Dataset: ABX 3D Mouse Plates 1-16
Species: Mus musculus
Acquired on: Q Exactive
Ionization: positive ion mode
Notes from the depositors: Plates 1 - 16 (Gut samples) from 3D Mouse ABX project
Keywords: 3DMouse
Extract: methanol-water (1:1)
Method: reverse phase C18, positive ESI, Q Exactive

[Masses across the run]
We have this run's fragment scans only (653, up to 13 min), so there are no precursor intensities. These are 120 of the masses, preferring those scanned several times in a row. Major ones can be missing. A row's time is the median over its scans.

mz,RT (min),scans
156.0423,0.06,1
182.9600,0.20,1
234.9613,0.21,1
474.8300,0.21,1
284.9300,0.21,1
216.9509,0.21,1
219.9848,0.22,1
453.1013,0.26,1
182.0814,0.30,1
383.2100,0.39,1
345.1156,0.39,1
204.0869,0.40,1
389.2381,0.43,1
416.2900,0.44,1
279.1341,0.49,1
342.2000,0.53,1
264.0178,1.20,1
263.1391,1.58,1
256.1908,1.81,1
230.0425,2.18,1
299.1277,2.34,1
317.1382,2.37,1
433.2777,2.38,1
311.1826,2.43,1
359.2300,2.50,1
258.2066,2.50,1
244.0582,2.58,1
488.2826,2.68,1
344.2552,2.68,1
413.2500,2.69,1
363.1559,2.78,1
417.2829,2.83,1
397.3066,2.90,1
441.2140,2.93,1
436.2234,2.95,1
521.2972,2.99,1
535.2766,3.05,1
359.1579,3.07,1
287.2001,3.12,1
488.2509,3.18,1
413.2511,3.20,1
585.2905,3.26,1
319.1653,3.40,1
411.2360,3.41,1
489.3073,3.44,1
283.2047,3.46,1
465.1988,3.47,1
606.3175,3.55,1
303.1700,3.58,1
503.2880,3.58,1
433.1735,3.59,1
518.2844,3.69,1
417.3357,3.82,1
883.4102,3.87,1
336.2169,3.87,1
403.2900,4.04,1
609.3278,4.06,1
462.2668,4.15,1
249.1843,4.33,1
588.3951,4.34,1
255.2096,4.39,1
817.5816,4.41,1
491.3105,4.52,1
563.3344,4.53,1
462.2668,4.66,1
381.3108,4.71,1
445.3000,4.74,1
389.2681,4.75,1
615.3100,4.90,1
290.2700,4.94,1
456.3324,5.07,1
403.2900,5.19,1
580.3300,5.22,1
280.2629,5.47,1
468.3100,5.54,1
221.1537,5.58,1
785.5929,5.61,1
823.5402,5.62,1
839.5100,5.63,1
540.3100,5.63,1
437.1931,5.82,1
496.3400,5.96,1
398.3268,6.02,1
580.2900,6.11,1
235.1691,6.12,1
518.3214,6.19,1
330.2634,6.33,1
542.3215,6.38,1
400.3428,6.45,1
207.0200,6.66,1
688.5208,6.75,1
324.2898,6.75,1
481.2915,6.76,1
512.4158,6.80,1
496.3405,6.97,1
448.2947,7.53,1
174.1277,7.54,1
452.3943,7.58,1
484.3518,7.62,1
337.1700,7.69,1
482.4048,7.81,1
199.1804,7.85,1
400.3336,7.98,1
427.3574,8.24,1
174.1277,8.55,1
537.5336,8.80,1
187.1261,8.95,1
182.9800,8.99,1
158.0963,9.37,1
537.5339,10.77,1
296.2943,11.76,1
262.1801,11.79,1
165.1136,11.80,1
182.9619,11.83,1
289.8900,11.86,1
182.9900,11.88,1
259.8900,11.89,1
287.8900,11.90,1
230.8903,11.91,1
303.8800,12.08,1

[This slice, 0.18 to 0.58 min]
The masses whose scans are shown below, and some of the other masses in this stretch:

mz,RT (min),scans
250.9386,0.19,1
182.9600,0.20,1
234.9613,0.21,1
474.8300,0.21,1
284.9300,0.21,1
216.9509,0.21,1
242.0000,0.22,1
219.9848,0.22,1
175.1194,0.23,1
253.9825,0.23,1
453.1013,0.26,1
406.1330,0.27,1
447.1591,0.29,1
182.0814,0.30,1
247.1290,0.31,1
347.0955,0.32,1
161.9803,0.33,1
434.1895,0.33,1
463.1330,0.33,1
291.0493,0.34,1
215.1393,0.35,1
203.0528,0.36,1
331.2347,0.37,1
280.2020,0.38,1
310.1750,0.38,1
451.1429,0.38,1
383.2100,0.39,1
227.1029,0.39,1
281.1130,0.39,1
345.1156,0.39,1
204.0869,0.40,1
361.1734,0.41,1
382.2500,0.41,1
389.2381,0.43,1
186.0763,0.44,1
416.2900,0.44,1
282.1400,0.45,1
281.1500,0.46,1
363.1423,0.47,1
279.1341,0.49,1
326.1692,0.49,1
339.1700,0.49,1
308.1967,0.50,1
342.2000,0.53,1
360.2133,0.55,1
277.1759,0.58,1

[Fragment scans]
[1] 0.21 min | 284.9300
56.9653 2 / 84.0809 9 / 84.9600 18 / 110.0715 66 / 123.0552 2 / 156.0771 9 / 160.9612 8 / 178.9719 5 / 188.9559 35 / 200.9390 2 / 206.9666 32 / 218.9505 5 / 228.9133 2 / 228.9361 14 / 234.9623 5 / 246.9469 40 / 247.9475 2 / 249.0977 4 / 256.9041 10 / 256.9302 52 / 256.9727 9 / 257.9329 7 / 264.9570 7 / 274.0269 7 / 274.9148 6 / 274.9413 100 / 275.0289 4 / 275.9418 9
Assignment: Reads as inorganic or metal-containing ion.

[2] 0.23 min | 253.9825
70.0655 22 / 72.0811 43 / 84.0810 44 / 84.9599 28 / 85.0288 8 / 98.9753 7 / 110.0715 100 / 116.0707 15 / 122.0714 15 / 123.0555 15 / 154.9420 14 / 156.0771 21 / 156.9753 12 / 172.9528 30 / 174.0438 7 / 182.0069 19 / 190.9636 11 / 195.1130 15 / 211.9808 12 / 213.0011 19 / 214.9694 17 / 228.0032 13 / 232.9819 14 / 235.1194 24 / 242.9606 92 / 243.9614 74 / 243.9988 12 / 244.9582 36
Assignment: No confident formula. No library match.

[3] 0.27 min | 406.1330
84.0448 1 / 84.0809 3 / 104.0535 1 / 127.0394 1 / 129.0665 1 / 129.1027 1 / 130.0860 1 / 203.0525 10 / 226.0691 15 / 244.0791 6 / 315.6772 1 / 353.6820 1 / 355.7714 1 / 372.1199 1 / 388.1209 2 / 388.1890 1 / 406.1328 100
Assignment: Ion C14H25NNaO11+, likely [M+Na]+ of C14H25NO11; structure open. Likely class: Organooxygen compounds.
Fragment ions:
  84.0448 C4H6NO+
  84.0809 C5H10N+
  130.0860 C6H12NO2+
  203.0525 C6H12NaO6+
  226.0691 C8H13NNaO5+ (loss of C6H12O6)
  244.0791 C8H15NNaO6+ (loss of C6H10O5)
  388.1209 C14H23NNaO10+ (loss of H2O)
  406.1328 precursor
Possible structures for C14H25NO11 [M+Na]+ (probability):
  GlcNAcbeta1-3Galbeta, CC(=O)NC1C(OC2C(O)C(O)OC(CO)C2O)OC(CO)C(O)C1O, p=0.18
  beta-GalNAc-(1->4)-Gal, CC(=O)NC1C(OC2C(CO)OC(O)C(O)C2O)OC(CO)C(O)C1O, p=0.06
  Glycan Lacto-N-biose, CC(=O)NC1C(O)OC(CO)C(O)C1OC1OC(CO)C(O)C(O)C1O, p=0.04
  1D-myo-inositol 2-acetamido-2-deoxy-glucopyranoside, CC(=O)NC1C(OC2C(O)C(O)C(O)C(O)C2O)OC(CO)C(O)C1O, p=0.03
  CC(=O)NC1C(CO)OC(O)C(O)C1OC1OC(CO)C(O)C(O)C1O, p=0.03
  none of these, p=0.66

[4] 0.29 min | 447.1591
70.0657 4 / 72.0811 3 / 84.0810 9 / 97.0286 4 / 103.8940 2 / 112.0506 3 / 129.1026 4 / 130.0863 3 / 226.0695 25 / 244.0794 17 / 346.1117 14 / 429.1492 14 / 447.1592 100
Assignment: Ion C16H28N2NaO11+, likely [M+Na]+ of C16H28N2O11; structure open. Likely class: Organooxygen compounds.
Fragment ions:
  70.0657 C4H8N+
  72.0811 C4H10N+
  84.0810 C5H10N+
  97.0286 C5H5O2+
  129.1026 C6H13N2O+
  130.0863 C6H12NO2+
  226.0695 C8H13NNaO5+
  244.0794 C8H15NNaO6+
  346.1117 C12H21NNaO9+ (loss of C4H7NO2)
  429.1492 C16H26N2NaO10+ (loss of H2O)
  447.1592 precursor
Possible structures for C16H28N2O11 [M+Na]+ (probability):
  NAGOS-2, CC(=O)NC1C(O)OC(CO)C(OC2OC(CO)C(O)C(O)C2NC(C)=O)C1O, p=0.48
  CC(=O)NC1C(O)OC(COC2OC(CO)C(O)C(O)C2NC(C)=O)C(O)C1O, p=0.10
  GlcpNAc-(1->3)-GalpNAc, CC(=O)NC1C(OC2C(O)C(CO)OC(O)C2NC(C)=O)OC(CO)C(O)C1O, p=0.06
  N-Acetylgalactosaminyl-1-4-N-acetylglucosamine, CC(=O)NC(C=O)C(O)C(OC1OC(CO)C(O)C(O)C1NC(C)=O)C(O)CO, p=0.06
  CC(=O)NC1C(O)OC(CO)C(OC2C(CO)OC(O)C(NC(C)=O)C2O)C1O, p=0.05
  none of these, p=0.25

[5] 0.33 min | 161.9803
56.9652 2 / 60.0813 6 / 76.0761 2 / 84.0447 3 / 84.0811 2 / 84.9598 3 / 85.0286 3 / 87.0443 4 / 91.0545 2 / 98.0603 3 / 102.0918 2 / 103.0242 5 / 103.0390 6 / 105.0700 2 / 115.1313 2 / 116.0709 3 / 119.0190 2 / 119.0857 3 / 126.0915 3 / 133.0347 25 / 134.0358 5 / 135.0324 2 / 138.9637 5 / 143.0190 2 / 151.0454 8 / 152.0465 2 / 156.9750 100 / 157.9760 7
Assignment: No confident formula. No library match.

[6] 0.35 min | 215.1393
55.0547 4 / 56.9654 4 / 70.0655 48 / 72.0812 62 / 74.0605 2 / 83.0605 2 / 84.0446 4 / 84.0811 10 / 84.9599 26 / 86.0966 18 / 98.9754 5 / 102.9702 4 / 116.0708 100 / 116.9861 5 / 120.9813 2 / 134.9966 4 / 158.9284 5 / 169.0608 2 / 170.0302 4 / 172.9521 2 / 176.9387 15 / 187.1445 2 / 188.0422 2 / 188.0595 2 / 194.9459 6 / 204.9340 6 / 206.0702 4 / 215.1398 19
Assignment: Likely Valylproline, CC(C)C(N)C(=O)N1CCCC1C(=O)O or a close isomer (C10H18N2O3, [M+H]+). Likely class: Carboxylic acids and derivatives.
Fragment ions:
  70.0655 C4H8N+ (loss of C6H11NO3)
  72.0812 C4H10N+ (loss of C6H9NO3)
  84.0811 C5H10N+ (loss of C5H9NO3)
  86.0966 C5H12N+ (loss of C5H7NO3)
  116.0708 C5H10NO2+ (loss of C5H9NO)
  215.1398 precursor

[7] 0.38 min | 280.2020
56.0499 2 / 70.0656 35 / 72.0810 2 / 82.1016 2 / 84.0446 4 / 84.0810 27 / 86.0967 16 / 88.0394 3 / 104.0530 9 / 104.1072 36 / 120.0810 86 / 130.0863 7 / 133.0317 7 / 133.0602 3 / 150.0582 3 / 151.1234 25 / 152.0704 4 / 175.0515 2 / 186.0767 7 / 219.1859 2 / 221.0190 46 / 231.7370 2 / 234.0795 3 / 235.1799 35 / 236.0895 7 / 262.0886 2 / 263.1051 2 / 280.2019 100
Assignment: Ion formula C15H26N3O2+; adduct and structure open. Likely class: Carboxylic acids and derivatives. This scan alone may not settle the call.
Fragment ions:
  70.0656 C4H8N+
  84.0446 C4H6NO+ (loss of C11H20N2O)
  84.0810 C5H10N+ (loss of C10H16N2O2)
  86.0967 C5H12N+ (loss of C10H14N2O2)
  104.1072 C5H14NO+ (loss of C10H12N2O)
  120.0810 C8H10N+ (loss of C7H16N2O2)
  130.0863 C6H12NO2+ (loss of C9H14N2)
  151.1234 C9H15N2+ (loss of C6H11NO2)
  152.0704 C8H10NO2+ (loss of C7H16N2)
  235.1799 C14H23N2O+ (loss of CH3NO)
  280.2019 precursor

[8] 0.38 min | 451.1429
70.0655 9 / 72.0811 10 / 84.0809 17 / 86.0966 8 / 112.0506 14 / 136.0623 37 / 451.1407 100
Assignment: Low-mass fragments fit 112.0506 C4H6N3O+, 86.0966 C5H12N+, 84.0809 C5H10N+, 72.0811 C4H10N+, 70.0655 C4H8N+. Often a marker: 86.0966 (leucine or isoleucine immonium), 84.0809 (lysine or pipecolate immonium), 70.0655 (proline immonium); isomers are possible. No confident formula. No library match.

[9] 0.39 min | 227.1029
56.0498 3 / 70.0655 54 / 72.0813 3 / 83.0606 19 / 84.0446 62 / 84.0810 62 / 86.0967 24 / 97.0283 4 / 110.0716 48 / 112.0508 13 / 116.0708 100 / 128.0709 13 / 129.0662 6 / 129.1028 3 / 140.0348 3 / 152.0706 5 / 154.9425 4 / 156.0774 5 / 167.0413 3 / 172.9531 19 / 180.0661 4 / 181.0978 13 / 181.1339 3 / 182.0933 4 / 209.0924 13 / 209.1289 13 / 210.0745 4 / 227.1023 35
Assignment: Ion C10H15N2O4+, likely [M+H]+ of C10H14N2O4; structure open. Likely class: Carboxylic acids and derivatives.
Fragment ions:
  70.0655 C4H8N+ (loss of C6H7NO4)
  83.0606 C4H7N2+ (loss of C6H8O4)
  84.0446 C4H6NO+ (loss of C6H9NO3)
  84.0810 C5H10N+ (loss of C5H5NO4)
  86.0967 C5H12N+ (loss of C5H3NO4)
  97.0283 C5H5O2+ (loss of C5H10N2O2)
  116.0708 C5H10NO2+ (loss of C5H5NO2)
  128.0709 C6H10NO2+ (loss of C4H5NO2)
  129.0662 C5H9N2O2+ (loss of C5H6O2)
  152.0706 C8H10NO2+ (loss of C2H5NO2)
  180.0661 C9H10NO3+ (loss of CH5NO)
  181.0978 C9H13N2O2+ (loss of CH2O2)
  209.0924 C10H13N2O3+ (loss of H2O)
  227.1023 precursor

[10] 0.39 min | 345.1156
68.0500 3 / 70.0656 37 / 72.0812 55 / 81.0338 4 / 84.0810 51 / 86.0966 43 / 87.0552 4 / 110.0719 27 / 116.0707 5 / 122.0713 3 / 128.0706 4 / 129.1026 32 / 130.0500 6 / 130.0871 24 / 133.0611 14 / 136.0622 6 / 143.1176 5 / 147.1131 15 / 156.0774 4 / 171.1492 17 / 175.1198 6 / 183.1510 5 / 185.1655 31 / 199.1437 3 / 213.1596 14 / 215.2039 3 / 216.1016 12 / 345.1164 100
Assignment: Low-mass fragments fit 147.1131 C6H15N2O2+, 130.0871 C6H12NO2+, 130.0500 C5H8NO3+, 129.1026 C6H13N2O+, 128.0706 C6H10NO2+, 122.0713 C6H8N3+, 116.0707 C5H10NO2+, 87.0552 C3H7N2O+, 86.0966 C5H12N+, 84.0810 C5H10N+, 81.0338 C5H5O+, 72.0812 C4H10N+, 70.0656 C4H8N+, 68.0500 C4H6N+. Often a marker: 86.0966 (leucine or isoleucine immonium), 84.0810 (lysine or pipecolate immonium), 70.0656 (proline immonium); isomers are possible. No confident formula. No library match.

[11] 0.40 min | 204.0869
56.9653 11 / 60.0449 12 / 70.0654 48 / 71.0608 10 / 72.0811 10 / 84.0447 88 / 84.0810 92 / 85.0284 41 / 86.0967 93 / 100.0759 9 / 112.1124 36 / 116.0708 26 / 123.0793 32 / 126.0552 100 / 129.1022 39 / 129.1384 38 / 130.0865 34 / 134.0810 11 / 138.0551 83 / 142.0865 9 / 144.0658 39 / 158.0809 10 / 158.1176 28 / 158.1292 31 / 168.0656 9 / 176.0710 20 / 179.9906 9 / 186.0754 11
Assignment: Ion formula C8H14NO5+; adduct and structure open.
Fragment ions:
  60.0449 C2H6NO+ (loss of C6H8O4)
  70.0654 C4H8N+ (loss of C4H6O5)
  72.0811 C4H10N+ (loss of C4H4O5)
  84.0447 C4H6NO+ (loss of C4H8O4)
  84.0810 C5H10N+ (loss of C3H4O5)
  85.0284 C4H5O2+ (loss of C4H9NO3)
  86.0967 C5H12N+ (loss of C3H2O5)
  100.0759 C5H10NO+ (loss of C3H4O4)
  116.0708 C5H10NO2+ (loss of C3H4O3)
  126.0552 C6H8NO2+ (loss of C2H6O3)
  130.0865 C6H12NO2+ (loss of C2H2O3)
  134.0810 C5H12NO3+ (loss of C3H2O2)
  138.0551 C7H8NO2+
  142.0865 C7H12NO2+ (loss of CH2O3)
  144.0658 C6H10NO3+ (loss of C2H4O2)
  158.0809 C7H12NO3+ (loss of CH2O2)
  168.0656 C8H10NO3+ (loss of 2 H2O)
  186.0754 C8H12NO4+ (loss of H2O)

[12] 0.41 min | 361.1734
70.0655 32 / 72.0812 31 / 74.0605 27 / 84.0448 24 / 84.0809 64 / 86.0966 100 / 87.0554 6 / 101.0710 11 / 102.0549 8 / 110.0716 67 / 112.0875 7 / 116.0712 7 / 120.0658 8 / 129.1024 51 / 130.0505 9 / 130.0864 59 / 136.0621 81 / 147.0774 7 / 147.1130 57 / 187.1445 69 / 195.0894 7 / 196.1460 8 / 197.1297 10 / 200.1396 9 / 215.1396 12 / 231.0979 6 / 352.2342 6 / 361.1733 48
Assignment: Ion C14H25N4O7+, likely [M+H]+ of C14H24N4O7; structure open. This scan alone may not settle the call.
Fragment ions:
  70.0655 C4H8N+
  72.0812 C4H10N+
  74.0605 C3H8NO+
  84.0448 C4H6NO+
  84.0809 C5H10N+
  86.0966 C5H12N+
  87.0554 C3H7N2O+
  101.0710 C4H9N2O+
  102.0549 C4H8NO2+
  110.0716 C5H8N3+
  112.0875 C5H10N3+
  116.0712 C5H10NO2+
  120.0658 C4H10NO3+
  129.1024 C6H13N2O+
  130.0505 C5H8NO3+
  130.0864 C6H12NO2+
  147.0774 C5H11N2O3+
  147.1130 C6H15N2O2+
  187.1445 C9H19N2O2+ (loss of C5H6N2O5)
  197.1297 C10H17N2O2+ (loss of C4H8N2O5)
  200.1396 C9H18N3O2+ (loss of C5H7NO5)
  215.1396 C10H19N2O3+ (loss of C4H6N2O4)
  231.0979 C9H15N2O5+ (loss of C5H10N2O2)
  361.1733 precursor

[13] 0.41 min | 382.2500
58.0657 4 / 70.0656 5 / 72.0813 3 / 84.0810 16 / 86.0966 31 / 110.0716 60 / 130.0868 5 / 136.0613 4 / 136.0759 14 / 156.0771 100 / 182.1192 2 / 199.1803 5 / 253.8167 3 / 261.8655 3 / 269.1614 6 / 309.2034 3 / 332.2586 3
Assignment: Low-mass fragments fit 156.0771 C6H10N3O2+, 136.0759 C8H10NO+, 130.0868 C6H12NO2+, 110.0716 C5H8N3+, 86.0966 C5H12N+, 84.0810 C5H10N+, 70.0656 C4H8N+. Often a marker: 110.0716 (histidine immonium), 86.0966 (leucine or isoleucine immonium), 84.0810 (lysine or pipecolate immonium); isomers are possible. Ranked ion formulas (unconfirmed): C23H32N3O2+, score 0.15. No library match.

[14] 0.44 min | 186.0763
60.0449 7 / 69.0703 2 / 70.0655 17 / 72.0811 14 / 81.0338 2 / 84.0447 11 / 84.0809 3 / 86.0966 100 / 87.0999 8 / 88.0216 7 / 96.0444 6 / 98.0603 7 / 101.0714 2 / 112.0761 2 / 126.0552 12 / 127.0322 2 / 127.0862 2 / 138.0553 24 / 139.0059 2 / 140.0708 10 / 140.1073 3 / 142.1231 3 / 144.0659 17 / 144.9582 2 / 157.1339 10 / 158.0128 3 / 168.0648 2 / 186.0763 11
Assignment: [M+H-2H2O]+ of C8H15NO6; best candidate, uncertain: N-acetylglucosamine, CC(=O)NC1C(O)OC(CO)C(O)C1O.
Fragment ions:
  60.0449 C2H6NO+ (loss of C6H6O3)
  70.0655 C4H8N+ (loss of C4H4O4)
  72.0811 C4H10N+ (loss of C4H2O4)
  84.0447 C4H6NO+ (loss of C4H6O3)
  86.0966 C5H12N+ (loss of C3O4)
  96.0444 C5H6NO+ (loss of C3H6O3)
  98.0603 C5H8NO+ (loss of C3H4O3)
  126.0552 C6H8NO2+ (loss of C2H4O2)
  138.0553 C7H8NO2+ (loss of CH4O2)
  140.0708 C7H10NO2+ (loss of CH2O2)
  144.0659 C6H10NO3+ (loss of C2H2O)
  186.0763 precursor
Possible structures (probability):
  N-acetylglucosamine, CC(=O)NC1C(O)OC(CO)C(O)C1O as [M+H-2H2O]+, p=0.58
  CC(=O)NC1C2OCC(O2)C(O)C1O as [M+H-H2O]+, p=0.06
  N-Acetyl-D-Mannosamine, CC(=O)NC(C=O)C(O)C(O)C(O)CO as [M+H-2H2O]+, p=0.04
  CC(=O)NC1=CC(O)C(CO)OC1O as [M+H-H2O]+, p=0.04
  none of these, p=0.28

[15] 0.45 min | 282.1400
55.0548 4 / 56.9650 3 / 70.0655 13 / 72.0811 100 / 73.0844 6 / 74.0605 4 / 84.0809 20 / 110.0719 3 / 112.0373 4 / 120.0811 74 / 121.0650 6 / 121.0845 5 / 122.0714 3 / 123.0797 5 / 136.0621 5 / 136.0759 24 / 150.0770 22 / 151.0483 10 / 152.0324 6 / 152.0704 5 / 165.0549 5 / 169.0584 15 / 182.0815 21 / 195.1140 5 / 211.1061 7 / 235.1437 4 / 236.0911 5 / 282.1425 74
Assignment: Ion formula C8H20N5O6+; adduct and structure open. Possibly formed in the source.
Fragment ions:
  55.0548 C4H7+
  70.0655 C4H8N+
  72.0811 C4H10N+
  74.0605 C3H8NO+
  84.0809 C5H10N+ (loss of C3H10N4O6)
  136.0621 C5H6N5+
  282.1425 precursor

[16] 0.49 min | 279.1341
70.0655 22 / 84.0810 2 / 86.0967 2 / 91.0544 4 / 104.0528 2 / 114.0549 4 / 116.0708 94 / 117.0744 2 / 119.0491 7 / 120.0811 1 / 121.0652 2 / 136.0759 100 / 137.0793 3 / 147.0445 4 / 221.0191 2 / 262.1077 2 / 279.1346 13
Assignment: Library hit: tyrosyl-proline; C14H18N2O4; [M+H]+; NC(Cc1ccc(O)cc1)C(=O)N1CCCC1C(=O)O. Class: Organic acids and derivatives / Carboxylic acids and derivatives.
Fragment ions:
  70.0655 C4H8N+ pyrrolinium (proline/pyrrolidine immonium)
  84.0810 C5H10N+ (loss of C9H9NO4)
  86.0967 C5H12N+ (loss of C9H7NO4)
  91.0544 C7H7+ benzyl/tropylium
  114.0549 C5H8NO2+ (loss of C9H11NO2)
  116.0708 C5H10NO2+ (loss of C9H9NO2)
  119.0491 C8H7O+ (loss of C6H12N2O3)
  120.0811 C8H10N+ phenylalanine immonium
  121.0652 C8H9O+ (loss of C6H10N2O3)
  136.0759 C8H10NO+ tyrosine immonium
  147.0445 C9H7O2+ (loss of C5H12N2O2)
  262.1077 C14H16NO4+ (loss of NH3)
  279.1346 precursor

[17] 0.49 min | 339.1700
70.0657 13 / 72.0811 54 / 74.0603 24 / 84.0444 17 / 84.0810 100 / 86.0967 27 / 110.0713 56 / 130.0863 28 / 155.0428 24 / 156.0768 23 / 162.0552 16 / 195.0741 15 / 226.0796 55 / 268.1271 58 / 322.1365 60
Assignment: Low-mass fragments fit 130.0863 C6H12NO2+, 110.0713 C5H8N3+, 86.0967 C5H12N+, 84.0810 C5H10N+, 84.0444 C4H6NO+, 74.0603 C3H8NO+, 72.0811 C4H10N+, 70.0657 C4H8N+. Often a marker: 110.0713 (histidine immonium), 86.0967 (leucine or isoleucine immonium), 84.0810 (lysine or pipecolate immonium); isomers are possible. No confident formula. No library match.

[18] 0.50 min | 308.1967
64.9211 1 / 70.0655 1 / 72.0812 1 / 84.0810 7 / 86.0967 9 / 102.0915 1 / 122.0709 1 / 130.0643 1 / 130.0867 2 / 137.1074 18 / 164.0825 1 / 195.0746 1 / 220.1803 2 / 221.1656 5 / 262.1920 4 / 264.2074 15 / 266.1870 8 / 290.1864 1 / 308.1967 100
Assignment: Ion C16H26N3O3+, likely [M+H]+ of C16H25N3O3; structure open. Likely class: Carboxylic acids and derivatives.
Fragment ions:
  70.0655 C4H8N+
  72.0812 C4H10N+
  84.0810 C5H10N+
  86.0967 C5H12N+
  102.0915 C5H12NO+
  122.0709 C6H8N3+ (loss of C10H18O3)
  130.0643 C9H8N+ (loss of C7H18N2O3)
  130.0867 C6H12NO2+ (loss of C10H14N2O)
  137.1074 C8H13N2+ (loss of C8H13NO3)
  164.0825 C8H10N3O+ (loss of C8H16O2)
  220.1803 C13H22N3+ (loss of C3H4O3)
  221.1656 C13H21N2O+ (loss of C3H5NO2)
  262.1920 C15H24N3O+ (loss of CH2O2)
  264.2074 C15H26N3O+ (loss of CO2)
  266.1870 C14H24N3O2+ (loss of C2H2O)
  290.1864 C16H24N3O2+ (loss of H2O)
  308.1967 precursor
Possible structures for C16H25N3O3 [M+H]+ (probability):
  CC(=O)NC(CCCCNCCCc1cccnc1)C(=O)O (in silico), p=0.15
  CC(=O)NC(CCCCN=c1cc(C)n(C)c(C)c1)C(=O)O (in silico), p=0.03
  none of these, p=0.82

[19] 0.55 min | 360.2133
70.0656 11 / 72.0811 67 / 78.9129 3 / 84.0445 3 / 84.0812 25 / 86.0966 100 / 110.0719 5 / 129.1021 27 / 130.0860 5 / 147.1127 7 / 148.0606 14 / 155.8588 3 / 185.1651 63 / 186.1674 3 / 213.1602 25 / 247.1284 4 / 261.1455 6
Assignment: Ion C16H30N3O6+, likely [M+H]+ of C16H29N3O6; structure open. Likely class: Polypeptides.
Fragment ions:
  70.0656 C4H8N+
  72.0811 C4H10N+
  84.0812 C5H10N+
  86.0966 C5H12N+
  110.0719 C5H8N3+
  129.1021 C6H13N2O+
  130.0860 C6H12NO2+
  147.1127 C6H15N2O2+
  148.0606 C5H10NO4+
  185.1651 C10H21N2O+ (loss of C6H9NO5)
  213.1602 C11H21N2O2+ (loss of C5H9NO4)
  247.1284 C10H19N2O5+ (loss of C6H11NO)
  261.1455 C11H21N2O5+ (loss of C5H9NO)
Possible structures for C16H29N3O6 [M+H]+ (probability):
  Ile-Val-Glu, CCC(C)C(N)C(=O)NC(C(=O)NC(CCC(=O)O)C(=O)O)C(C)C, p=0.48
  Leu-Val-Glu, CC(C)CC(N)C(=O)NC(C(=O)NC(CCC(=O)O)C(=O)O)C(C)C, p=0.06
  Val-Ile-Glu, CCC(C)C(NC(=O)C(N)C(C)C)C(=O)NC(CCC(=O)O)C(=O)O, p=0.04
  none of these, p=0.42

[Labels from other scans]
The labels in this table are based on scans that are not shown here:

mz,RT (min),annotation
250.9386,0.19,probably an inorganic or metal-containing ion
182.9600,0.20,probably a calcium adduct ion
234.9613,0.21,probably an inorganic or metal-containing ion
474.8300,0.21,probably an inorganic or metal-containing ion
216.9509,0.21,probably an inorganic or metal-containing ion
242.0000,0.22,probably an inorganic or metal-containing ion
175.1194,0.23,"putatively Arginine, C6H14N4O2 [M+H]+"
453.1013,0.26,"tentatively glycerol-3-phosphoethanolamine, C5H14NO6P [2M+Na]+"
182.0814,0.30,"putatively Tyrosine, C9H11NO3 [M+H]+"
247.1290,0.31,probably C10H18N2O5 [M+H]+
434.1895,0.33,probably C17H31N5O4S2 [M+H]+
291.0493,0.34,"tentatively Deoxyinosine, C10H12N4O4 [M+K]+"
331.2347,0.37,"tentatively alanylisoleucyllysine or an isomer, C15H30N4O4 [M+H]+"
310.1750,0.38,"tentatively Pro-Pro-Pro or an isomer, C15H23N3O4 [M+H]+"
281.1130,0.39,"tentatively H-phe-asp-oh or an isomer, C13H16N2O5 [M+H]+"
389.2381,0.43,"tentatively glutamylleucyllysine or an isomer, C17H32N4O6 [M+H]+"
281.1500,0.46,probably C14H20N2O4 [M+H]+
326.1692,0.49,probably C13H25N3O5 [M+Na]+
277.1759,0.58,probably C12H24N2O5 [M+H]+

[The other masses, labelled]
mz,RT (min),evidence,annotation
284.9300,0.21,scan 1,probably an inorganic or metal-containing ion
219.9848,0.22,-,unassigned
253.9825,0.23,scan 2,unassigned
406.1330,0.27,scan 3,probably C14H25NO11 [M+Na]+
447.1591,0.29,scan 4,probably C16H28N2O11 [M+Na]+
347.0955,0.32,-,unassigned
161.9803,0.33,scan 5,unassigned
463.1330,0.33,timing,probably [M+K]+ of the molecule that gives 447.1591 (C16H28N2O11)
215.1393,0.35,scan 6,"likely Valylproline or an isomer, C10H18N2O3 [M+H]+"
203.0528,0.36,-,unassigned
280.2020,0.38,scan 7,probably C15H26N3O2+
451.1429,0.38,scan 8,unassigned
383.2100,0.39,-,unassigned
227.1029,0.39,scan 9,probably C10H14N2O4 [M+H]+
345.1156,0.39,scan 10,unassigned
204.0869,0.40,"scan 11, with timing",probably [M+H-H2O]+ of the molecule that gives 186.0763 (tentatively N-acetylglucosamine)
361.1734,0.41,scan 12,probably C14H24N4O7 [M+H]+
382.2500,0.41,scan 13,unassigned
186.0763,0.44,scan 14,"tentatively N-acetylglucosamine, C8H15NO6 [M+H-2H2O]+"
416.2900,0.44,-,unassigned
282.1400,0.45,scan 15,probably C8H20N5O6+
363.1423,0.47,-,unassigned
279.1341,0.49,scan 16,"putatively tyrosyl-proline, C14H18N2O4 [M+H]+"
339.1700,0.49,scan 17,unassigned
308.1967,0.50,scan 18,probably C16H25N3O3 [M+H]+
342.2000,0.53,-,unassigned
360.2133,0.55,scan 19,probably C16H29N3O6 [M+H]+

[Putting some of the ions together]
- At 0.29 min, 2 masses probably come from one molecule, C16H28N2O11: 447.1591 [M+Na]+ and 463.1330 [M+K]+.
- At 0.44 min, 2 masses probably come from one molecule, tentatively N-acetylglucosamine (C8H15NO6): 186.0763 [M+H-2H2O]+ and 204.0869 [M+H-H2O]+.